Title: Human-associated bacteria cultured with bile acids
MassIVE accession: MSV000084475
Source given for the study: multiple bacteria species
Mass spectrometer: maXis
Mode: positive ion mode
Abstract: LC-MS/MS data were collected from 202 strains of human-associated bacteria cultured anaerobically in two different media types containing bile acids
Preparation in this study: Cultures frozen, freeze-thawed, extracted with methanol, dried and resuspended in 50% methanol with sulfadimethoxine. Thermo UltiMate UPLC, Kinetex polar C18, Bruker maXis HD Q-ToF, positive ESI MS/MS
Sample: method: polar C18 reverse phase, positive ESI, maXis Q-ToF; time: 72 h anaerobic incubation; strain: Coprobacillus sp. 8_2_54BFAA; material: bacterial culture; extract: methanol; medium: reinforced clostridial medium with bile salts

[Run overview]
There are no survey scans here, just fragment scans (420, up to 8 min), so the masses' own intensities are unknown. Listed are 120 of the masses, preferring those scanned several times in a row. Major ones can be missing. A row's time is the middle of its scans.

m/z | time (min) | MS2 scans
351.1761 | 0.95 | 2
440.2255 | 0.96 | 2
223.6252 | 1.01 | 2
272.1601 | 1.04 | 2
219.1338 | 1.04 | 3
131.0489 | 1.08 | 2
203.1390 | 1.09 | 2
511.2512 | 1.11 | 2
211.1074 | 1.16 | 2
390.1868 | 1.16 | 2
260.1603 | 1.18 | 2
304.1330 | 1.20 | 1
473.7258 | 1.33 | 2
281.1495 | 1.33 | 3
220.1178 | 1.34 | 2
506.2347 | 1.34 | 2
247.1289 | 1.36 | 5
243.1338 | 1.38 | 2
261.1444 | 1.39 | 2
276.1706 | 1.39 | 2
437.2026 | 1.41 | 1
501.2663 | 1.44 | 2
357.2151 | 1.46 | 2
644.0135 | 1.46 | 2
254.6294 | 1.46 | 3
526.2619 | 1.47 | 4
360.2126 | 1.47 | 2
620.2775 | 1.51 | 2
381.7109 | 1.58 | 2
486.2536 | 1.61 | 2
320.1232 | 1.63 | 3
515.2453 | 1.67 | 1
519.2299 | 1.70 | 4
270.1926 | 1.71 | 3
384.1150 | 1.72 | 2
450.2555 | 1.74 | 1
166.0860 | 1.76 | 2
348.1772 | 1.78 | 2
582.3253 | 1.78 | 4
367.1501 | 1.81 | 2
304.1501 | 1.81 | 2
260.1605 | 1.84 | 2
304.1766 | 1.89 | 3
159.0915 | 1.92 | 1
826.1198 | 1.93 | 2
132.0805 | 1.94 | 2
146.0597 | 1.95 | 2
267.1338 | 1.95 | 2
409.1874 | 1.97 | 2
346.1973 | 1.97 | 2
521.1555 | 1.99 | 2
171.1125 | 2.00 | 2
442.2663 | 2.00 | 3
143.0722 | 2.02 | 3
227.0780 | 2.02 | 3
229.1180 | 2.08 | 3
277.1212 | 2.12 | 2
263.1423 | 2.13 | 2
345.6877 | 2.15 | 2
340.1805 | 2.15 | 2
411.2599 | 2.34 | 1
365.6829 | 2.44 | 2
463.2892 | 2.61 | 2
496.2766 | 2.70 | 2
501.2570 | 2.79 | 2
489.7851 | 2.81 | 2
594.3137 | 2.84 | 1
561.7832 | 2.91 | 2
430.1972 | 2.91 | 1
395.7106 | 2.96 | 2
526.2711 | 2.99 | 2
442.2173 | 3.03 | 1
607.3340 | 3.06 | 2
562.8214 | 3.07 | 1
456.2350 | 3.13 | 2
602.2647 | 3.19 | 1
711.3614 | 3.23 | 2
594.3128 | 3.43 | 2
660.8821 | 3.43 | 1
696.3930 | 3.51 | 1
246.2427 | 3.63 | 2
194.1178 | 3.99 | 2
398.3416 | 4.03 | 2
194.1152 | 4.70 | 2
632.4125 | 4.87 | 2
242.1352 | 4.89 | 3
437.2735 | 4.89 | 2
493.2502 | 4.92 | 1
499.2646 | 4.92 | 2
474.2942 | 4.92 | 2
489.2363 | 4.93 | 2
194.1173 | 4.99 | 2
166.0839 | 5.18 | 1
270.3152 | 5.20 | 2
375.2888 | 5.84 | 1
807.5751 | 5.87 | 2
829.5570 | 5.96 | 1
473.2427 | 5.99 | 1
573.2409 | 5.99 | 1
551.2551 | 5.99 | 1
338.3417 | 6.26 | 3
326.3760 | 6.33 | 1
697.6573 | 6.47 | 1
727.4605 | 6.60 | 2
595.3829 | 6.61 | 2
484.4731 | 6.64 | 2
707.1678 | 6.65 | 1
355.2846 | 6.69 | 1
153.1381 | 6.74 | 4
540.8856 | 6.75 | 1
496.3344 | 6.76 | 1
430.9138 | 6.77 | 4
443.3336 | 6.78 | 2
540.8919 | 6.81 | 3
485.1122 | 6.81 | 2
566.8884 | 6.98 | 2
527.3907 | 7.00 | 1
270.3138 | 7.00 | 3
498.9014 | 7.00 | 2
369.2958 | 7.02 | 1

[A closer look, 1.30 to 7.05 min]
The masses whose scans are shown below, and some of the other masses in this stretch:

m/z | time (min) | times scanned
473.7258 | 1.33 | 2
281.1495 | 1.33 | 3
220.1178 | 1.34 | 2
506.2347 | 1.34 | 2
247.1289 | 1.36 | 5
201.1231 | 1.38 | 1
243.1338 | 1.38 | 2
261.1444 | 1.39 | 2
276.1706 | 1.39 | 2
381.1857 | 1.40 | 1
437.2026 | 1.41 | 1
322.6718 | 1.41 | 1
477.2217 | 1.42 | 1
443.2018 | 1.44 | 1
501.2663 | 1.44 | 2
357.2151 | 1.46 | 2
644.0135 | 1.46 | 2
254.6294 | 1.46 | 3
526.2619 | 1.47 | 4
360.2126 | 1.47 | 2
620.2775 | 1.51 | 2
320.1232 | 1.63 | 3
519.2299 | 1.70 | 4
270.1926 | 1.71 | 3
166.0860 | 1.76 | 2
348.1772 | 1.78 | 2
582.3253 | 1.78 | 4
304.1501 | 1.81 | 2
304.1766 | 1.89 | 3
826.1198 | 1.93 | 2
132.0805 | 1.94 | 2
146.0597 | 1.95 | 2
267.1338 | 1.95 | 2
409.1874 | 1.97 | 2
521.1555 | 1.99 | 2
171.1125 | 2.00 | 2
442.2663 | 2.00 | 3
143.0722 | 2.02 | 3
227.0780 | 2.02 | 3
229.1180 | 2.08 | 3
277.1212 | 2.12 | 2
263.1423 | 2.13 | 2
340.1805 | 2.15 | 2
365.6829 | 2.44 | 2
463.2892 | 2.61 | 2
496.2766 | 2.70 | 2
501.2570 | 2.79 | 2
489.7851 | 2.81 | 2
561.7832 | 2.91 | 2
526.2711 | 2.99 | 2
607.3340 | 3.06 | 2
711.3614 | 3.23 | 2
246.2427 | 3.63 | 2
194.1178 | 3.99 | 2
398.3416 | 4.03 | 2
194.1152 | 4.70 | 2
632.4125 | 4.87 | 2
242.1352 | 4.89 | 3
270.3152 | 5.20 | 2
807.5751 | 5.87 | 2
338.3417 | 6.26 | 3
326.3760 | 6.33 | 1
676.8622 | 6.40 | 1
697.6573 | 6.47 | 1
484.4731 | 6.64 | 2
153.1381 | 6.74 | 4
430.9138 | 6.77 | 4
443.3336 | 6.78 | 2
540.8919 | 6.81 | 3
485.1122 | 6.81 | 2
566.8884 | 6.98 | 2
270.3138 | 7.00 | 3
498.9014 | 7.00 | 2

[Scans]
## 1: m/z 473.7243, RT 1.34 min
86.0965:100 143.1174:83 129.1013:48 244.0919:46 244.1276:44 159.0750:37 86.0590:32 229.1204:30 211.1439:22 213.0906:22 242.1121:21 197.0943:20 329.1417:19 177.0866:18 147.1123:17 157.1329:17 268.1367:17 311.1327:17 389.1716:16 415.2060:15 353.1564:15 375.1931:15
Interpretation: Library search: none. No confident formula. By mass alone: 147.1123 C6H15N2O2+, 86.0965 C5H12N+.

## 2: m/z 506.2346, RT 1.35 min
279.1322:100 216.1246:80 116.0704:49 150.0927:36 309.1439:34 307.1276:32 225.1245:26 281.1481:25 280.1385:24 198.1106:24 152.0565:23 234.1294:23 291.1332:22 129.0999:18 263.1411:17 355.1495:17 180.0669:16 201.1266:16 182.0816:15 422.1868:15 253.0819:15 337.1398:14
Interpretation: C21H36N3O11+; most likely C21H35N3O11 as [M+H]+. No structure assigned.
Peak formulas, by exact mass:
  355.1495 = C16H23N2O7+ (loss of C5H13NO4)
  309.1439 = C15H21N2O5+ (loss of C6H15NO6)
  281.1481 = C14H21N2O4+
  279.1322 = C14H19N2O4+
  263.1411 = C17H17N3+•
  253.0819 = C11H13N2O5+
  225.1245 = C11H17N2O3+
  216.1246 = C13H16N2O+•
  201.1266 = C14H17O+
  182.0816 = C9H12NO3+
  116.0704 = C5H10NO2+
Structure candidates for C21H35N3O11 [M+H]+, most likely first:
  CC(C)C(NCC(=O)C(O)C(O)C(O)CO)C(=O)NC(CCC(=O)O)C(=O)N1CCCC1C(=O)O (in silico), p=0.13
  not listed, p=0.87

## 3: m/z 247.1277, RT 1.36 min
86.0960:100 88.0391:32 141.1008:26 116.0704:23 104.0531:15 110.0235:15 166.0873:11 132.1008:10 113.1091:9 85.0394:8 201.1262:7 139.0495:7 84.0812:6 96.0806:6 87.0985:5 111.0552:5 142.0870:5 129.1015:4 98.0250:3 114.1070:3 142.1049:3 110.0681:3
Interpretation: [M+H]+ of C10H18N2O5; a weak lead is aspartylleucine, CC(C)CC(NC(=O)C(N)CC(=O)O)C(=O)O or something close to it. Class: Carboxylic acids and derivatives.
Peak formulas, by exact mass:
  142.0870 = C7H12NO2+ (loss of C3H7NO3)
  129.1015 = C6H13N2O+ (loss of C4H6O4)
  116.0704 = C5H10NO2+ (loss of C5H9NO3)
  111.0552 = C5H7N2O+ (loss of C5H12O4)
  110.0235 = C5H4NO2+
  96.0806 = C6H10N+ (loss of C4H9NO5)
  88.0391 = C3H6NO2+ (loss of C7H13NO3)
  86.0960 = C5H12N+ (loss of C5H7NO5)
  85.0394 = C3H5N2O+ (loss of C7H14O4)
  84.0812 = C5H10N+ (loss of C5H9NO5)

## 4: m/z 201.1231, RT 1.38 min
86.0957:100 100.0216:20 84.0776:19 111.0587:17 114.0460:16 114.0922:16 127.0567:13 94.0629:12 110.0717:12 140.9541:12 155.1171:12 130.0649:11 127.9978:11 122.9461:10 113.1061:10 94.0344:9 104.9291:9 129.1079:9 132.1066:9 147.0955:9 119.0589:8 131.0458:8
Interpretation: Best ion formula, uncertain: C9H17N2O3+.
Peak formulas, by exact mass:
  155.1171 = C8H15N2O+ (loss of CH2O2)
  131.0458 = C4H7N2O3+ (loss of C5H10)
  130.0649 = C9H8N+
  114.0922 = C6H12NO+ (loss of C3H5NO2)
  114.0460 = C9H6+•
  86.0957 = C5H12N+ (loss of C4H5NO3)
Structure candidates for C9H16N2O3 [M+H]+, most likely first:
  CC(C)CC1N=C(O)C(CO)N=C1O, p=0.15
  not listed, p=0.85

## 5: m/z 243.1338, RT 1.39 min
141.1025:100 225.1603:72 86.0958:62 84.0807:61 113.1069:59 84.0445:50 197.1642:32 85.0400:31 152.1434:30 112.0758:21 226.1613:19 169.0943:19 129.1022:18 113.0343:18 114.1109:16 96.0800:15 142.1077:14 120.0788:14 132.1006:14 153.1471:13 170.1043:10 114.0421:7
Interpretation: C11H19N2O4+; most likely C11H18N2O4 as [M+H]+. No structure assigned. Class: Carboxylic acids and derivatives.
Peak formulas, by exact mass:
  152.1434 = C10H18N+ (loss of CHNO4)
  141.1025 = C7H13N2O+ (loss of C4H6O3)
  129.1022 = C6H13N2O+ (loss of C5H6O3)
  113.1069 = C6H13N2+ (loss of C5H6O4)
  113.0343 = C4H5N2O2+ (loss of C7H14O2)
  112.0758 = C6H10NO+ (loss of C5H9NO3)
  96.0800 = C6H10N+ (loss of C5H9NO4)
  86.0958 = C5H12N+ (loss of C6H7NO4)
  85.0400 = C3H5N2O+ (loss of C8H14O3)
  84.0807 = C5H10N+ (loss of C6H9NO4)
  84.0445 = C4H6NO+ (loss of C7H13NO3)

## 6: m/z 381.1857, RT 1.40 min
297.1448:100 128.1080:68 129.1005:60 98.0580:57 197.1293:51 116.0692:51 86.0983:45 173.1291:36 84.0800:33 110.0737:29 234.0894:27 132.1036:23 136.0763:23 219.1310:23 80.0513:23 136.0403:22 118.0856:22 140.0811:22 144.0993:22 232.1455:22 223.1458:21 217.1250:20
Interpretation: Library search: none. No confident formula. By mass alone: 140.0811 C6H10N3O+, 136.0763 C8H10NO+, 118.0856 C5H12NO2+, 84.0800 C5H10N+.

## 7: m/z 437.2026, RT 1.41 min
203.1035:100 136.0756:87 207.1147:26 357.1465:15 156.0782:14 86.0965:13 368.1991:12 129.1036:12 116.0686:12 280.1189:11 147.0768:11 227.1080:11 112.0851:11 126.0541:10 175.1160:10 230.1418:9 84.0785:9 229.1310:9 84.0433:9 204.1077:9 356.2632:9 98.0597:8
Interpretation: Best ion formula, uncertain: C20H29N4O7+.
Peak formulas, by exact mass:
  357.1465 = C19H21N2O5+
  280.1189 = C14H18NO5+ (loss of C6H11N3O2)
  203.1035 = C8H15N2O4+
  147.0768 = C5H11N2O3+
  136.0756 = C8H10NO+
  126.0541 = C6H8NO2+
  98.0597 = C5H8NO+
  86.0965 = C5H12N+

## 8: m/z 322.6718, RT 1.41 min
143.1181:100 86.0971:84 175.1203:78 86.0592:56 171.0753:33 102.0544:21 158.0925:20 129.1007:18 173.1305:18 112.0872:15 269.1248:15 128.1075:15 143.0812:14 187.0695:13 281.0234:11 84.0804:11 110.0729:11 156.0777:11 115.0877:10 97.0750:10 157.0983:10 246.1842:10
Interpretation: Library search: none. No confident formula. By mass alone: 102.0544 C4H8NO2+, 86.0971 C5H12N+, 86.0592 C4H8NO+, 84.0804 C5H10N+.

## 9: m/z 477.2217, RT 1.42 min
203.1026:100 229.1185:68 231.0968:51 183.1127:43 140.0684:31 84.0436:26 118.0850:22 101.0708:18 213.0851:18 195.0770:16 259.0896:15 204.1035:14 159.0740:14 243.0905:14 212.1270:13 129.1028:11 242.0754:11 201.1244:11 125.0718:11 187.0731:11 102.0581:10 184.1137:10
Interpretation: Best ion formula, uncertain: C19H33N4O10+. This scan alone may not settle the call.
Peak formulas, by exact mass:
  243.0905 = C17H11N2+
  231.0968 = C9H15N2O5+
  229.1185 = C10H17N2O4+
  203.1026 = C8H15N2O4+
  201.1244 = C9H17N2O3+
  195.0770 = C9H11N2O3+
  187.0731 = C10H9N3O+•
  183.1127 = C9H15N2O2+
  140.0684 = C5H8N4O+•
  129.1028 = C6H13N2O+
  125.0718 = C6H9N2O+
  101.0708 = C4H9N2O+
  84.0436 = C4H6NO+

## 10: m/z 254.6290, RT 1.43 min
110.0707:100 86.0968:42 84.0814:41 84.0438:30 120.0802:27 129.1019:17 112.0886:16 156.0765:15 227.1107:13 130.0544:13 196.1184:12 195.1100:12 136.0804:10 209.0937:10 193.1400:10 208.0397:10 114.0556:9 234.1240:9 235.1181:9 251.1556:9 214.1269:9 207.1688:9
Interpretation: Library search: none. No confident formula.

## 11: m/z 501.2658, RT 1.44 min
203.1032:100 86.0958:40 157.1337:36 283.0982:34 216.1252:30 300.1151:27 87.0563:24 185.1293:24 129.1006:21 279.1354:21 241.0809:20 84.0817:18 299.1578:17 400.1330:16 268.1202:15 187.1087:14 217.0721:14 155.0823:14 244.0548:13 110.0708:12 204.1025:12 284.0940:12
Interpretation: C21H37N6O8+; most likely C21H36N6O8 as [M+H]+. No structure assigned. Class: Polypeptides. This scan alone may not settle the call.
Peak formulas, by exact mass:
  300.1151 = C7H18N5O8+
  283.0982 = C6H15N6O7+
  279.1354 = C14H19N2O4+
  268.1202 = C14H14N5O+
  244.0548 = C6H8N6O5+•
  241.0809 = C10H13N2O5+
  217.0721 = C10H9N4O2+
  216.1252 = C11H14N5+
  204.1025 = C12H14NO2+
  187.1087 = C8H15N2O3+
  185.1293 = C9H17N2O2+
  157.1337 = C8H17N2O+
  155.0823 = C7H11N2O2+
  110.0708 = C5H8N3+
  86.0958 = C5H12N+
  84.0817 = C5H10N+

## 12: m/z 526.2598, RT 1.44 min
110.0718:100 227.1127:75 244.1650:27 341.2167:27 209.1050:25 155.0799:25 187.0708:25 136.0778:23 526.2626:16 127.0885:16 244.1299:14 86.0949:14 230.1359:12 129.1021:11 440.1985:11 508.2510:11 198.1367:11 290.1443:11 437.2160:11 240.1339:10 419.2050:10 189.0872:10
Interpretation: C22H36N7O8+; most likely C22H35N7O8 as [M+H]+. No structure assigned. This scan alone may not settle the call.
Peak formulas, by exact mass:
  526.2626 = precursor
  508.2510 = C22H34N7O7+ (loss of H2O)
  290.1443 = C10H20N5O5+
  244.1650 = C11H22N3O3+
  240.1339 = C11H18N3O3+
  230.1359 = C7H16N7O2+
  209.1050 = C11H15NO3+•
  187.0708 = C7H11N2O4+
  155.0799 = C5H9N5O+•
  129.1021 = C6H13N2O+
  110.0718 = C5H8N3+
Structure candidates for C22H35N7O8 [M+H]+, most likely first:
  CCC(C)C(NC(=O)CNC(=O)C(N)CCC(=O)O)C(=O)NC(Cc1cnc[nH]1)C(=O)NC(C)C(=O)O (in silico), p=0.10
  CC(C)CC(NC(=O)CNC(=O)C(N)CCC(=O)O)C(=O)NC(Cc1cnc[nH]1)C(=O)NC(C)C(=O)O, p=0.06
  not listed, p=0.84

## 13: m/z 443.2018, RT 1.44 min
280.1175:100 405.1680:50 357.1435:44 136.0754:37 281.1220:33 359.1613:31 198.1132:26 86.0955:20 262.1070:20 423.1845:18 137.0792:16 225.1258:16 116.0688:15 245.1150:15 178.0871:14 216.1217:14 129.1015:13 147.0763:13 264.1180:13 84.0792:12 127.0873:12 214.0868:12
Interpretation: Best ion formula, uncertain: C20H31N2O9+. This scan alone may not settle the call.
Peak formulas, by exact mass:
  359.1613 = C19H23N2O5+
  357.1435 = C19H21N2O5+
  280.1175 = C14H18NO5+ (loss of C6H13NO4)
  262.1070 = C14H16NO4+ (loss of C6H15NO5)
  216.1217 = C10H18NO4+
  214.0868 = C13H12NO2+
  198.1132 = C10H16NO3+
  178.0871 = C10H12NO2+
  147.0763 = C5H11N2O3+
  136.0754 = C8H10NO+
  129.1015 = C6H13N2O+
  127.0873 = C6H11N2O+
  86.0955 = C5H12N+

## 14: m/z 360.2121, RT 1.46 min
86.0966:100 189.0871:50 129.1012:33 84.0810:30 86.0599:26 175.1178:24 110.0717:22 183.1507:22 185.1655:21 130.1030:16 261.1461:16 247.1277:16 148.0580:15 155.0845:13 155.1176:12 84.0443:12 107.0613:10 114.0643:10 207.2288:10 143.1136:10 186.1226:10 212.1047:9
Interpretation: C16H30N3O6+; most likely C16H29N3O6 as [M+H]+. No structure assigned. This scan alone may not settle the call.
Peak formulas, by exact mass:
  261.1461 = C14H19N3O2+•
  247.1277 = C10H19N2O5+ (loss of C6H11NO)
  189.0871 = C7H13N2O4+ (loss of C9H17NO2)
  186.1226 = C8H16N3O2+ (loss of C8H14O4)
  185.1655 = C10H21N2O+ (loss of C6H9NO5)
  155.1176 = C8H15N2O+
  155.0845 = C12H11+
  110.0717 = C5H8N3+
  107.0613 = C6H7N2+
  86.0966 = C5H12N+
  86.0599 = C4H8NO+
  84.0810 = C5H10N+
  84.0443 = C4H6NO+
Structure candidates for C16H29N3O6 [M+H]+, most likely first:
  Leu-Val-Glu, CC(C)CC(N)C(=O)NC(C(=O)NC(CCC(=O)O)C(=O)O)C(C)C, p=0.12
  Ile-Val-Glu, CCC(C)C(N)C(=O)NC(C(=O)NC(CCC(=O)O)C(=O)O)C(C)C, p=0.10
  Leu-Glu-Val, CC(C)CC(N)C(=O)NC(CCC(=O)O)C(=O)NC(C(=O)O)C(C)C, p=0.09
  Ile-Glu-Val, CCC(C)C(N)C(=O)NC(CCC(=O)O)C(=O)NC(C(=O)O)C(C)C, p=0.06
  not listed, p=0.63

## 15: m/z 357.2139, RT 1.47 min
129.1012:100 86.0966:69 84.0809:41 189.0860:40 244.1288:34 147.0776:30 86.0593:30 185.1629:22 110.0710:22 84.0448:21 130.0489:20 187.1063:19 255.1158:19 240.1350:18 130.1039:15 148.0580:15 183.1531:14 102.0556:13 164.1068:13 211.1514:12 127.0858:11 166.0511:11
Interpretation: [M+H]+ of C16H28N4O5; a weak lead is Ile-Pro-Gln, CCC(C)C(N)C(=O)N1CCCC1C(=O)NC(CCC(N)=O)C(=O)O or something close to it. This scan alone may not settle the call.
Peak formulas, by exact mass:
  244.1288 = C10H18N3O4+ (loss of C6H11NO)
  240.1350 = C11H18N3O3+ (loss of C5H11NO2)
  189.0860 = C7H13N2O4+ (loss of C9H16N2O)
  164.1068 = C10H14NO+ (loss of C6H15N3O4)
  129.1012 = C6H13N2O+
  127.0858 = C6H11N2O+
  110.0710 = C5H8N3+
  102.0556 = C4H8NO2+
  86.0966 = C5H12N+
  86.0593 = C4H8NO+
  84.0809 = C5H10N+
  84.0448 = C4H6NO+
Structure candidates for C16H28N4O5 [M+H]+, most likely first:
  Ile-Pro-Gln, CCC(C)C(N)C(=O)N1CCCC1C(=O)NC(CCC(N)=O)C(=O)O, p=0.35
  Leu-Pro-Gln, CC(C)CC(N)C(=O)N1CCCC1C(=O)NC(CCC(N)=O)C(=O)O, p=0.18
  not listed, p=0.47

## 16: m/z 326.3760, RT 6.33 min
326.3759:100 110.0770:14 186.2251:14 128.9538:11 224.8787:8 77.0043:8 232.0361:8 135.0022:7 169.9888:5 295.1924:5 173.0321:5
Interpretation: Ion formula C22H48N+; adduct and structure open. This scan alone may not settle the call.

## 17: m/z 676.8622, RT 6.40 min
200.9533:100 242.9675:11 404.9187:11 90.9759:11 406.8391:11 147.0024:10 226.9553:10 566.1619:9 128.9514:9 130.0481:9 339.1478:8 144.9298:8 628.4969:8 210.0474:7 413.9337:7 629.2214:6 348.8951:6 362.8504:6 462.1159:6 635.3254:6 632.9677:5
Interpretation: Reads as inorganic or metal-containing ion.

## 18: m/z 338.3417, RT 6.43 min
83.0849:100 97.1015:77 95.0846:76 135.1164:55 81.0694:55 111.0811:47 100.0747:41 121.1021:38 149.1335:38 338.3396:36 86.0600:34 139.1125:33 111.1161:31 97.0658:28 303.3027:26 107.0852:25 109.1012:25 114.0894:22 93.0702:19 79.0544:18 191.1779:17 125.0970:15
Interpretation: C22H44NO+; most likely C22H43NO as [M+H]+. No structure assigned. Class: Fatty Acyls.
Peak formulas, by exact mass:
  338.3396 = precursor
  303.3027 = C22H39+ (loss of H2O + NH3)
  139.1125 = C9H15O+ (loss of C13H29N)
  135.1164 = C10H15+
  125.0970 = C8H13O+
  121.1021 = C9H13+
  111.1161 = C8H15+
  111.0811 = C7H11O+
  109.1012 = C8H13+
  107.0852 = C8H11+
  100.0747 = C5H10NO+
  97.1015 = C7H13+
  95.0846 = C7H11+
  93.0702 = C7H9+
  86.0600 = C4H8NO+
  83.0849 = C6H11+
  81.0694 = C6H9+
  79.0544 = C6H7+

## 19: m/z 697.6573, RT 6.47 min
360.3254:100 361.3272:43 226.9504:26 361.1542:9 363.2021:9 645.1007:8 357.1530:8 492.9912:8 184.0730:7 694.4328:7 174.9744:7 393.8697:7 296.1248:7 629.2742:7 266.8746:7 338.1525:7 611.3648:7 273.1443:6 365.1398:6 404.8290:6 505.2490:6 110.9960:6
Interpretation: Ion formula C44H86N2NaO2+; adduct and structure open. This scan alone may not settle the call.

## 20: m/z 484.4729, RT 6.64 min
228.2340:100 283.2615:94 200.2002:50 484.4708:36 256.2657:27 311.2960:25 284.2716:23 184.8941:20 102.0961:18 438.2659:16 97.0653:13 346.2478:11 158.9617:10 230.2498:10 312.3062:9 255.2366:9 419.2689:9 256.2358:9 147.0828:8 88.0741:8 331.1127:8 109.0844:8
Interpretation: Best ion formula, uncertain: C30H62NO3+.
Peak formulas, by exact mass:
  484.4708 = precursor
  311.2960 = C20H39O2+ (loss of C10H23NO)
  283.2615 = C18H35O2+
  200.2002 = C12H26NO+
  97.0653 = C6H9O+

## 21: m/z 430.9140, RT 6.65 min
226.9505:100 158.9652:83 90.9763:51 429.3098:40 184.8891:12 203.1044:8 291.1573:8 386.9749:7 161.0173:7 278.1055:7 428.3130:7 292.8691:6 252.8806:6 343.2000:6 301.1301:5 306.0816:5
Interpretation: Reads as salt cluster ion.

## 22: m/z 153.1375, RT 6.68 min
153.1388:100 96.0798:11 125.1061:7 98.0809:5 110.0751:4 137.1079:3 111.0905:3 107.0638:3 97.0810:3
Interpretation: Best ion formula, uncertain: C9H17N2+.

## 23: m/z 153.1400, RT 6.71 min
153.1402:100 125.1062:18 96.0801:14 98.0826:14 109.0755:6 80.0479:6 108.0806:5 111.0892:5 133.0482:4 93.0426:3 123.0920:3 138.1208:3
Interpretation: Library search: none. No confident formula. By mass alone: 123.0920 C7H11N2+, 109.0755 C6H9N2+, 108.0806 C7H10N+.

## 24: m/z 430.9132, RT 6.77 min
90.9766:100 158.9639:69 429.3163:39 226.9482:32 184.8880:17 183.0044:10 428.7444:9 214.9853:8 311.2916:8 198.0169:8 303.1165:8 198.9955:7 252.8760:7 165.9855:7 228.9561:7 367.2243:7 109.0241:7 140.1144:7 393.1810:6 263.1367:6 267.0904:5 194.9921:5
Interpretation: Reads as salt cluster ion.

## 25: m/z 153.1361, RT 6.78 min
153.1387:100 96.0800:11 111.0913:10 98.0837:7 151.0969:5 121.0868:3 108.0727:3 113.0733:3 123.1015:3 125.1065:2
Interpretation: Best ion formula, uncertain: C9H17N2+.
Peak formulas, by exact mass:
  153.1387 = precursor
  125.1065 = C7H13N2+ (loss of C2H4)
  111.0913 = C6H11N2+ (loss of C3H6)
  96.0800 = C6H10N+ (loss of C3H7N)

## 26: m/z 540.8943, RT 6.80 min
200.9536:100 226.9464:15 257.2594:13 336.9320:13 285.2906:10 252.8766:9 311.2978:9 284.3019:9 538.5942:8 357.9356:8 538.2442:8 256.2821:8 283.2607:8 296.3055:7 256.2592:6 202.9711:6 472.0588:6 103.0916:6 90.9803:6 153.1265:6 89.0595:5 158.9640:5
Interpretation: Reads as inorganic or metal-containing ion. This scan alone may not settle the call.

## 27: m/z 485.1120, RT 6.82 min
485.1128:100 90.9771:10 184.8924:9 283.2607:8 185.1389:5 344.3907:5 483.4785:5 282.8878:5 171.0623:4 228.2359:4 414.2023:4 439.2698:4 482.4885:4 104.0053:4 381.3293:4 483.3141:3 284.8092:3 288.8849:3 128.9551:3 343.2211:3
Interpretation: Best ion formula, uncertain: C23H21F3N2NaO3S+. This ion alone may not settle the call.

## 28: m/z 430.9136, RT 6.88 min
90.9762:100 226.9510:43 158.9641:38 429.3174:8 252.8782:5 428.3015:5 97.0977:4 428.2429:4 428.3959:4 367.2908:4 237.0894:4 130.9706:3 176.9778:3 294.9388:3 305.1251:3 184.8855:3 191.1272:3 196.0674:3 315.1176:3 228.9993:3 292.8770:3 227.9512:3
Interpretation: Reads as salt cluster ion.

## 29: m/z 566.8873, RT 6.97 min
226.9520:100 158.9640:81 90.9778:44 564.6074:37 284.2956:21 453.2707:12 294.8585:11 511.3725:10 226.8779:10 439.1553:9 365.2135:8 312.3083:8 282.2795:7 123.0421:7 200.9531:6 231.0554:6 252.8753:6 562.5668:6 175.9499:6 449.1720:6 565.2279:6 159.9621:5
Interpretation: Reads as salt cluster ion.

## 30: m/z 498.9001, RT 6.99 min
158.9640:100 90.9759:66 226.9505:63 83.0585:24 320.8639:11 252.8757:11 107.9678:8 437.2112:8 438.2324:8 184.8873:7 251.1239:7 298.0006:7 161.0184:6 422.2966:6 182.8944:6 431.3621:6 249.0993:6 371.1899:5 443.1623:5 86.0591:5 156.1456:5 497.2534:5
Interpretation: Reads as salt cluster ion.

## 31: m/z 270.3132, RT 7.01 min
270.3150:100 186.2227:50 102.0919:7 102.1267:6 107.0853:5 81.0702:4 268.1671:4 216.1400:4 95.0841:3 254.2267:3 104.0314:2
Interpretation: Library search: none. No confident formula.

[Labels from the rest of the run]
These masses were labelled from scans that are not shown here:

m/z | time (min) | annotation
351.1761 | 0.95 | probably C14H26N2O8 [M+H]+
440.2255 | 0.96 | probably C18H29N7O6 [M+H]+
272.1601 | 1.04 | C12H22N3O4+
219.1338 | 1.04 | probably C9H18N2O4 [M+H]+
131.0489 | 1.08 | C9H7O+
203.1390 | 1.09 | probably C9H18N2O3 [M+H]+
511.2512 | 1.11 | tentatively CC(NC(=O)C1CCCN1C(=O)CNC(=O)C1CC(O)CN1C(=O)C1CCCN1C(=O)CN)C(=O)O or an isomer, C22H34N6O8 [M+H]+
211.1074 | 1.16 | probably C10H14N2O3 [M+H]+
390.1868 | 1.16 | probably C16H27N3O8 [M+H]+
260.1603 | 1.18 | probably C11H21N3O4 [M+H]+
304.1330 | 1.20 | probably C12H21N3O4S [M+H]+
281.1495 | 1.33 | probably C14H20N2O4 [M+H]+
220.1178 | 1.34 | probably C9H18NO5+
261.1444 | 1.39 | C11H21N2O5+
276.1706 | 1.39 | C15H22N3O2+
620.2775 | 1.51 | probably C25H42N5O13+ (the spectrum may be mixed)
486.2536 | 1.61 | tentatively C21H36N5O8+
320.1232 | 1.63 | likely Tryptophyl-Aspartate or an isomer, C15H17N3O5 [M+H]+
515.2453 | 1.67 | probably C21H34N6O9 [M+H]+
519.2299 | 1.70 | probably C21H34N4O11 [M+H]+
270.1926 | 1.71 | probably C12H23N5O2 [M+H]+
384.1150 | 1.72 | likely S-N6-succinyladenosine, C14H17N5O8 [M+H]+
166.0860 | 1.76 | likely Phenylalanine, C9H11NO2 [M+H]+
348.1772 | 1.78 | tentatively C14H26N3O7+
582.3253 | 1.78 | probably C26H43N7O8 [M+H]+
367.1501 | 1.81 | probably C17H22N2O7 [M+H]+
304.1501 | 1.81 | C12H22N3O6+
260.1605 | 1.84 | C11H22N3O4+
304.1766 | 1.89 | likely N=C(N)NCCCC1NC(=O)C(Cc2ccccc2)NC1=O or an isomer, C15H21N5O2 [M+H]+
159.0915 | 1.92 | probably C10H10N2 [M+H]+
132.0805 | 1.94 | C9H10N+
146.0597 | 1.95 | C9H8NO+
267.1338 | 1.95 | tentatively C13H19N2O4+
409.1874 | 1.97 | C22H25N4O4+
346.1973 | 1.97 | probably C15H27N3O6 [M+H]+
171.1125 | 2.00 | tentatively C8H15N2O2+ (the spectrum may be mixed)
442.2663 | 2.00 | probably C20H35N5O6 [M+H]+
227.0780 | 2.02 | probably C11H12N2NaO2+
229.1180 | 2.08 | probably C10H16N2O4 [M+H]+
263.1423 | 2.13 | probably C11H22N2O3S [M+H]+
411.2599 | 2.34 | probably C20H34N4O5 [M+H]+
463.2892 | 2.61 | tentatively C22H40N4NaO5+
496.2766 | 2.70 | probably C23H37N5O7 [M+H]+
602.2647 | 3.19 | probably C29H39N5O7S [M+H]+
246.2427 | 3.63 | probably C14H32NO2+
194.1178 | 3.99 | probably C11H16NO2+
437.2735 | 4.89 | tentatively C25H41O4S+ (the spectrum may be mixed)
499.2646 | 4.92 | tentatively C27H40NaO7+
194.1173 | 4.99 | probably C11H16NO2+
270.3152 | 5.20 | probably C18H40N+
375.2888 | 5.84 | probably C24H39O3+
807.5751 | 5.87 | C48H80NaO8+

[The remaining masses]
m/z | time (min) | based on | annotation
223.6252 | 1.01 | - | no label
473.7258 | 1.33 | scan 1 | no label
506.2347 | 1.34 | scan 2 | probably C21H35N3O11 [M+H]+
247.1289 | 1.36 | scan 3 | tentatively aspartylleucine or an isomer, C10H18N2O5 [M+H]+
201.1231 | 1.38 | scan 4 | tentatively C9H17N2O3+
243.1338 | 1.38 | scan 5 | probably C11H18N2O4 [M+H]+
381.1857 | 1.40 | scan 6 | no label
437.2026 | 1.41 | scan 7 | tentatively C20H29N4O7+
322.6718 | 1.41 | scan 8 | no label
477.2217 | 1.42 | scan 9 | tentatively C19H33N4O10+
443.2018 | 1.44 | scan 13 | tentatively C20H31N2O9+
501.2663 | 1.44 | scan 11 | probably C21H36N6O8 [M+H]+
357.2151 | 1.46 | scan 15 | tentatively Ile-Pro-Gln or an isomer, C16H28N4O5 [M+H]+
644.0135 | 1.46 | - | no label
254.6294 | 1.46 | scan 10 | no label
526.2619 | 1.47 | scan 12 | probably C22H35N7O8 [M+H]+
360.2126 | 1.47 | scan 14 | probably C16H29N3O6 [M+H]+
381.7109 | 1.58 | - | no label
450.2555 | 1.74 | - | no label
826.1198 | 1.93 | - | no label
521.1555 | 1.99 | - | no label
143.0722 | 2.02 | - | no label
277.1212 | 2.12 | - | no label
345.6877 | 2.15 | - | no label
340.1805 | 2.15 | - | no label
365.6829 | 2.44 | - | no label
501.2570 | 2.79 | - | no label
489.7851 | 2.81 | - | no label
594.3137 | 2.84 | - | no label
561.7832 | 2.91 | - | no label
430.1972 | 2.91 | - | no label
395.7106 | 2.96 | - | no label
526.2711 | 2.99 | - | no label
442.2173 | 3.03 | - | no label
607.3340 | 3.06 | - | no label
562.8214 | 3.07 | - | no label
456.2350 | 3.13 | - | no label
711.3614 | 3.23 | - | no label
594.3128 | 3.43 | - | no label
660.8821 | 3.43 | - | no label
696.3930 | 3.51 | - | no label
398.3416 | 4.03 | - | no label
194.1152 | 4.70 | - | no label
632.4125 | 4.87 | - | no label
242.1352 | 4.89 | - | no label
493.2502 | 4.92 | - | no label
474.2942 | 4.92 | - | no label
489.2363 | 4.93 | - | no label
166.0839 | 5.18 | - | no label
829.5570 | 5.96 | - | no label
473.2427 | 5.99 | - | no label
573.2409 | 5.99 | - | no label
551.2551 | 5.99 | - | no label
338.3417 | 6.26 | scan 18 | probably C22H43NO [M+H]+
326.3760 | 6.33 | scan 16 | probably C22H48N+
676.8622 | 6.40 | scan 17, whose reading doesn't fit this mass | no label
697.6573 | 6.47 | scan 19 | probably C44H86N2NaO2+
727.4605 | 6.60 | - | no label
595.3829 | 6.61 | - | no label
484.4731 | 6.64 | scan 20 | tentatively C30H62NO3+
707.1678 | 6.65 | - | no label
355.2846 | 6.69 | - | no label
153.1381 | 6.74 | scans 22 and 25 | tentatively C9H17N2+
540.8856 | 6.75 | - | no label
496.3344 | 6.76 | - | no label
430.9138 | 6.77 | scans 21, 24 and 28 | probably a salt cluster ion
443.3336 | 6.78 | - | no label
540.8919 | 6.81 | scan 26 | probably an inorganic or metal-containing ion
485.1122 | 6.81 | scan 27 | tentatively C23H21F3N2NaO3S+
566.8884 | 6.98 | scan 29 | probably a salt cluster ion
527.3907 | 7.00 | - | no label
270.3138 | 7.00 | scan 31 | no label
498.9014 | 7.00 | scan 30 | probably a salt cluster ion
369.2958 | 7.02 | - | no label